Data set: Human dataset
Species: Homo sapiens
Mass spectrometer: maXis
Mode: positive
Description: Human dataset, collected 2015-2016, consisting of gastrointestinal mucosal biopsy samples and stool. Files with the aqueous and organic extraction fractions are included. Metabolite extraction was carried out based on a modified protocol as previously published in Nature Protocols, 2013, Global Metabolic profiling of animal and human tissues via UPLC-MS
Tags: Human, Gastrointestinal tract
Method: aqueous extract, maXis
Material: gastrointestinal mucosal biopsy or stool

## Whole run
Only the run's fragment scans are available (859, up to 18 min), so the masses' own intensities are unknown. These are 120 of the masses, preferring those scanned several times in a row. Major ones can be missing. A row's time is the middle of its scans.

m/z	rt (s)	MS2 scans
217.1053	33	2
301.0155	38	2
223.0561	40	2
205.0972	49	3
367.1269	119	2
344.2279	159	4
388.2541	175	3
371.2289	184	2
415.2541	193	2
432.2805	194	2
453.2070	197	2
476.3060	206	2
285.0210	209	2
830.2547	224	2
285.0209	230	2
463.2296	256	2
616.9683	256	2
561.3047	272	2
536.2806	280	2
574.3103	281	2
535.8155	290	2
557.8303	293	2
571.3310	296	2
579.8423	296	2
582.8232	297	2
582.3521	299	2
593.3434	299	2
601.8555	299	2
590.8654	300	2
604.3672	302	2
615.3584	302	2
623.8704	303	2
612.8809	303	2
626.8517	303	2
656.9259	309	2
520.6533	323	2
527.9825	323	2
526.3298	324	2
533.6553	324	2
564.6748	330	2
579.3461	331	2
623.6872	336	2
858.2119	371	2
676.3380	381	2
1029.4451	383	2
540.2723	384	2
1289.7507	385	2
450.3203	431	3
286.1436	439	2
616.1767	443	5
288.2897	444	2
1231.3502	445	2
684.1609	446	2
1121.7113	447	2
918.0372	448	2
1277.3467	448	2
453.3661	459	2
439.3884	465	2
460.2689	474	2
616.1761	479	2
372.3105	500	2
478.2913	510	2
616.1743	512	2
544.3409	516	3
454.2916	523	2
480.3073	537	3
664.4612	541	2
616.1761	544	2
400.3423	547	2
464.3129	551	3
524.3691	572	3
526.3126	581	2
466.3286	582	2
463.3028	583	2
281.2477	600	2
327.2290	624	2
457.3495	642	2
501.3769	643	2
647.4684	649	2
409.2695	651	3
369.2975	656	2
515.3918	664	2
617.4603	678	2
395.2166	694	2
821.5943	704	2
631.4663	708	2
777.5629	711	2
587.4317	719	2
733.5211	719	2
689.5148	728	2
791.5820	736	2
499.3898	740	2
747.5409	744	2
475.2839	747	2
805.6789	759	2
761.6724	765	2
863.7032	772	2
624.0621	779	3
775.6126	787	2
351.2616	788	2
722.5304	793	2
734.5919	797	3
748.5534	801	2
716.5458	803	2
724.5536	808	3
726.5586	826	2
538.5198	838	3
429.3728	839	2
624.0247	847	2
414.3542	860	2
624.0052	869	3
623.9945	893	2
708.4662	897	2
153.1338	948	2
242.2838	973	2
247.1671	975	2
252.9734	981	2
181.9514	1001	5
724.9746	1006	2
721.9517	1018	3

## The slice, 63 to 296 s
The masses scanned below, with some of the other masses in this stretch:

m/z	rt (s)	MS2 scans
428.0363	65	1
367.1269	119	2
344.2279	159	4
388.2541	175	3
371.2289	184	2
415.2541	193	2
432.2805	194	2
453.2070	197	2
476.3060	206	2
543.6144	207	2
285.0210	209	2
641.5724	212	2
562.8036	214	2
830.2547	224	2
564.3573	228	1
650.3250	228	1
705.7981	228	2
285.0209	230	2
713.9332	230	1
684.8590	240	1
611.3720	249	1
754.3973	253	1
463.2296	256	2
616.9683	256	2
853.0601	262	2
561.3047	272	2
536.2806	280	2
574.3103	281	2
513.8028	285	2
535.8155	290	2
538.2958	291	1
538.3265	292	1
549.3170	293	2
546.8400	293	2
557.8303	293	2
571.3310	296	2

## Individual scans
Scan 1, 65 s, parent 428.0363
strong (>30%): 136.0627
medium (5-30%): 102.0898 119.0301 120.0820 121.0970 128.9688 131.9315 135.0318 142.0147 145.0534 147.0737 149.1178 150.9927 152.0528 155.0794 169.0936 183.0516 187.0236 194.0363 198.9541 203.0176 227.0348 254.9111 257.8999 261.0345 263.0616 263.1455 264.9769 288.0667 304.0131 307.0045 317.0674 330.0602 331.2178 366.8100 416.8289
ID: Ion formula probably C10H16N5O10P2+. A better scan would help confirm this. Confidence 0.75.
Ranked candidates for C10H15N5O10P2 [M+H]+: Adenosine 3',5'-diphosphate, Nc1ncnc2c1ncn2C1OC(COP(=O)(O)O)C(OP(=O)(O)O)C1O: 0.05 | Adenosine 5'-diphosphate, Nc1ncnc2c1ncn2C1OC(COP(=O)(O)OP(=O)(O)O)C(O)C1O: 0.03 | adenosine-2'-5'-diphosphate, Nc1ncnc2c1ncn2C1OC(COP(=O)(O)O)C(O)C1OP(=O)(O)O: 0.03 | none of these: 0.89
Peaks: 121.0970: C4H13N2O2+ | 227.0348: C5H13N2O4P2+ | 330.0602: C10H13N5O6P+ (H3PO4 lost)

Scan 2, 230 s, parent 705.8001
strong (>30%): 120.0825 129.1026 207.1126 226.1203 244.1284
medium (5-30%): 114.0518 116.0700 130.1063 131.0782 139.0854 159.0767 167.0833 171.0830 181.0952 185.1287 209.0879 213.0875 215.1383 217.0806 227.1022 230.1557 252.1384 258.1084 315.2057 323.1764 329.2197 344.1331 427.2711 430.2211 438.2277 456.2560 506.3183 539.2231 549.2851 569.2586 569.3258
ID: Fragments with one fitting formula: 129.1026 C6H13N2O+, 116.0700 C5H10NO2+. Formula: undetermined. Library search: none.

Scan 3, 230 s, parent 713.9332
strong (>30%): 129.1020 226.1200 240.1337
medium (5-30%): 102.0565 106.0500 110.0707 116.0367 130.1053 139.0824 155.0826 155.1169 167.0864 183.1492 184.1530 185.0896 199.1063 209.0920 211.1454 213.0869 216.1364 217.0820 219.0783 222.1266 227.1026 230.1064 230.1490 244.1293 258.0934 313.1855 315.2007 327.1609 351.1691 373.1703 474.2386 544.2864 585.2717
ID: Fragments with one fitting formula: 106.0500 C3H8NO3+. Formula: undetermined. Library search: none.

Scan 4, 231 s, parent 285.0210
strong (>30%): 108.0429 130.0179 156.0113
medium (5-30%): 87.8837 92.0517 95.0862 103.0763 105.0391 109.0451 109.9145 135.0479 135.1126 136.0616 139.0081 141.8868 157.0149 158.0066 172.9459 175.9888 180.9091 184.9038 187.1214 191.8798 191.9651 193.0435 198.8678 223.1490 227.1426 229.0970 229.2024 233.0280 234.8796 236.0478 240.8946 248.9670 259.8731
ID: Tentatively Sulfaclozine, Nc1ccc(S(=O)(=O)Nc2cncc(Cl)n2)cc1 (C10H9ClN4O2S, [M+H]+). Confidence 0.56. Likely class: Benzene and substituted derivatives.
Ranked candidates for C10H9ClN4O2S [M+H]+: Sulfaclozine, Nc1ccc(S(=O)(=O)Nc2cncc(Cl)n2)cc1: 0.56 | Sulfachloropyridazine, Nc1ccc(S(=O)(=O)Nc2ccc(Cl)nn2)cc1: 0.37 | sulfachlorpyrazine, Nc1ccc(S(=O)(=O)Nc2cnc(Cl)cn2)cc1: 0.03 | none of these: 0.04
Peaks: 156.0113: C6H6NO2S+ | 193.0435: C9H9N2OS+ (CHClN2O lost) | 236.0478: C10H10N3O2S+ (ClN lost)

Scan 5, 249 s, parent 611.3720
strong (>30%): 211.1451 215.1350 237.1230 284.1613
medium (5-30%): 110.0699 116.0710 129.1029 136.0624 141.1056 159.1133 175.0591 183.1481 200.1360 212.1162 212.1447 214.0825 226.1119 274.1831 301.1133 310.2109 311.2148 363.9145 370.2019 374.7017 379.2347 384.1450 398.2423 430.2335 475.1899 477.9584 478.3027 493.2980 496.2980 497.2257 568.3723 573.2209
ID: Fragments with one fitting formula: 129.1029 C6H13N2O+, 116.0710 C5H10NO2+. Formula: undetermined. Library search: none.

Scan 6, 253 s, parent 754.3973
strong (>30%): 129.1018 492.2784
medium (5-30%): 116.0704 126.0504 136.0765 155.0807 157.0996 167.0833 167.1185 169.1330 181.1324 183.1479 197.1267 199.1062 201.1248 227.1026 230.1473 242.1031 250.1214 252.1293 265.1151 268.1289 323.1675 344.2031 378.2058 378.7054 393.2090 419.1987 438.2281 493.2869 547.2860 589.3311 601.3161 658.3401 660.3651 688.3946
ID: Fragments with one fitting formula: 167.1185 C9H15N2O+, 136.0765 C8H10NO+, 116.0704 C5H10NO2+. Formula: undetermined. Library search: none.

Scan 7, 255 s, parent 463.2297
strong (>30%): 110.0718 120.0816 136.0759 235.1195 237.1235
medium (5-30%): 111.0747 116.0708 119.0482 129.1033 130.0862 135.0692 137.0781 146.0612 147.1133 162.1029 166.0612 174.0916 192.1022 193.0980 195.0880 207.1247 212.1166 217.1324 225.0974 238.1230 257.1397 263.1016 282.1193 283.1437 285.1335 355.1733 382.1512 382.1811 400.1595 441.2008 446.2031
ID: Fragments with one fitting formula: 120.0816 C8H10N+, 116.0708 C5H10NO2+. Ranked ion formulas (unconfirmed): C20H35N2O10+ 0.20. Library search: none.

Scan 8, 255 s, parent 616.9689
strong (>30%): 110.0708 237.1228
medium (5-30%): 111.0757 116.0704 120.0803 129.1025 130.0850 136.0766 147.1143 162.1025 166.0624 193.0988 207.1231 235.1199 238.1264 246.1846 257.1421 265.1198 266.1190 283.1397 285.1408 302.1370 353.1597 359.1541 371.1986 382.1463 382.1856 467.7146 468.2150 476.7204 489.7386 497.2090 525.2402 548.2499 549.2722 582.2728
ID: Fragments with one fitting formula: 120.0803 C8H10N+, 116.0704 C5H10NO2+. Formula: undetermined. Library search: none.

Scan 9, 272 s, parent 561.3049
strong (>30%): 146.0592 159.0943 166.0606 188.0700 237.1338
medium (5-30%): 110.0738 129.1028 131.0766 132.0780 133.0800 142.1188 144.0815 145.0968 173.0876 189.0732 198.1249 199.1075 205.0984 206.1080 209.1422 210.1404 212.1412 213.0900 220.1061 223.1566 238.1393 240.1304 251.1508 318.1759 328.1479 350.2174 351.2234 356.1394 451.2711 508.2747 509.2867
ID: Fragments with one fitting formula: 144.0815 C10H10N+, 129.1028 C6H13N2O+. Formula: undetermined. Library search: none.

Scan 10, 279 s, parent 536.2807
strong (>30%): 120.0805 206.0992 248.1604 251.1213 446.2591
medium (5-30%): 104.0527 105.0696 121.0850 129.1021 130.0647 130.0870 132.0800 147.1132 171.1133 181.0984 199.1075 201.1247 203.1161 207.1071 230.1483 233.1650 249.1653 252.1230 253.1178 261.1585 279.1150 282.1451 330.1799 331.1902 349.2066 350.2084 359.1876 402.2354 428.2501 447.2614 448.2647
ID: Ion formula probably C28H42NO9+. The call may need more than this one scan. Some main peaks are unassigned, so the spectrum may be mixed.

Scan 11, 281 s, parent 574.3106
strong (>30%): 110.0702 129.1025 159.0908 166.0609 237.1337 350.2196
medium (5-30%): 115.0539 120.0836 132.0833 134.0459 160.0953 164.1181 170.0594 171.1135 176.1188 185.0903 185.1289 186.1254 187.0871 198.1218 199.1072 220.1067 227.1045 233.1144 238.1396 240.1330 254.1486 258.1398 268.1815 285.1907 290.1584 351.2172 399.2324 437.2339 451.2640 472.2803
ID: Fragments with one fitting formula: 115.0539 C9H7+. Formula: undetermined. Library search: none.

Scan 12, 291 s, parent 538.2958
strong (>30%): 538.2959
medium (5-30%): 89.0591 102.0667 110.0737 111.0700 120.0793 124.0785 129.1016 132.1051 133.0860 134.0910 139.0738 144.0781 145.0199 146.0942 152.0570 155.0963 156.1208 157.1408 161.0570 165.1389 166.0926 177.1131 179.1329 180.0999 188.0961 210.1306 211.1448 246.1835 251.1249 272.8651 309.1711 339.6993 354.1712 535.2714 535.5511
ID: Fragments with one fitting formula: 165.1389 C10H17N2+, 89.0591 C4H9O2+. Formula: undetermined. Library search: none.

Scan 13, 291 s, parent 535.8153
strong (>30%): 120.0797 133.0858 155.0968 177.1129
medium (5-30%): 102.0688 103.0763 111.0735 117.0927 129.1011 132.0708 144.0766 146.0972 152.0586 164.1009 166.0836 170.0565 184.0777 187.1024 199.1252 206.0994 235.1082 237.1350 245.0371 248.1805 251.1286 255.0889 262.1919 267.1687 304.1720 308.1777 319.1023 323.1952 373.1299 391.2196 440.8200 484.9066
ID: Fragments with one fitting formula: 146.0972 C10H12N+, 103.0763 C5H11O2+. Formula: undetermined. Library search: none.

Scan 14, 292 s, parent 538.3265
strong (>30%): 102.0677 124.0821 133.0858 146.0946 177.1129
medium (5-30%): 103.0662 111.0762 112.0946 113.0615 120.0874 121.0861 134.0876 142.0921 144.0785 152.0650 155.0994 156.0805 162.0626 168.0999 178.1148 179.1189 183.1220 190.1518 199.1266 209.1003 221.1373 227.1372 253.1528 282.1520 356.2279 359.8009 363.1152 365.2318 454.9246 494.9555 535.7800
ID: Fragments with one fitting formula: 156.0805 C11H10N+, 121.0861 C5H13O3+. Formula: undetermined. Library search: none.

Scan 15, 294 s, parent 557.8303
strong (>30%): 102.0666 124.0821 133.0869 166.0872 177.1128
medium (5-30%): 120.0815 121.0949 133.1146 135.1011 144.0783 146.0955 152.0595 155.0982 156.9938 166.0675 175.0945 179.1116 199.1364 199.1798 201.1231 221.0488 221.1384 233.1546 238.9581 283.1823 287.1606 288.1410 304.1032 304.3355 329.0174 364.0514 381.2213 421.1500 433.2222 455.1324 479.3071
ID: Fragments with one fitting formula: 135.1011 C6H15O3+, 120.0815 C8H10N+. Formula: undetermined. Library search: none.

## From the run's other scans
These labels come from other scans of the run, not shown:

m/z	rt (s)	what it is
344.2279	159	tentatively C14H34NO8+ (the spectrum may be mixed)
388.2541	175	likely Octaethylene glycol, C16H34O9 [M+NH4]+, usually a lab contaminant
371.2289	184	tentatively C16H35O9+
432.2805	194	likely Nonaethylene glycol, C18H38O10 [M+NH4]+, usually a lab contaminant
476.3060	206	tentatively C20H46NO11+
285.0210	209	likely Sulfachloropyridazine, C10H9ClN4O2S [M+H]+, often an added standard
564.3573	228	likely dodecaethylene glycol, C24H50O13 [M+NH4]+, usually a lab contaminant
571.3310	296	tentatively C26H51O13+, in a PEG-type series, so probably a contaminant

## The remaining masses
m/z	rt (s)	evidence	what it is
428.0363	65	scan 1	tentatively C10H16N5O10P2+
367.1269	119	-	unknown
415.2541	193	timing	probably [M+H]+ of the molecule that gives 432.2805 (likely Nonaethylene glycol), usually a lab contaminant
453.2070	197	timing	probably [M+K]+ of the molecule that gives 432.2805 (likely Nonaethylene glycol), usually a lab contaminant
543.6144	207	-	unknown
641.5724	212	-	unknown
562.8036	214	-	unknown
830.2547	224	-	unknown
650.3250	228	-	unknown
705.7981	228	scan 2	unknown
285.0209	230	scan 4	tentatively Sulfaclozine, C10H9ClN4O2S [M+H]+, often an added standard
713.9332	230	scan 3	unknown
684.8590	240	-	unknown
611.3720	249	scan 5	unknown
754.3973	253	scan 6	unknown
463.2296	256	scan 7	unknown
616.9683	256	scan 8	unknown
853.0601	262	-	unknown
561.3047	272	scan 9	unknown
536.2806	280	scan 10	tentatively C28H42NO9+ (the spectrum may be mixed)
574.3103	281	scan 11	unknown
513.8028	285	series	likely a PEG-type polymer or detergent, in a series 44.026 Da apart in neutral mass
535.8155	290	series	likely a PEG-type polymer or detergent, in a series 44.026 Da apart in neutral mass
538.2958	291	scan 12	unknown
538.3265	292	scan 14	unknown
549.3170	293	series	likely a PEG-type polymer or detergent, in a series 44.026 Da apart in neutral mass
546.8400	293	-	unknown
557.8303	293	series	likely a PEG-type polymer or detergent, in a series 44.026 Da apart in neutral mass

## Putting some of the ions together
- At 194 s, 3 masses probably come from one molecule, likely Nonaethylene glycol (C18H38O10), usually a lab contaminant: 432.2805 [M+NH4]+, 415.2541 [M+H]+ and 453.2070 [M+K]+.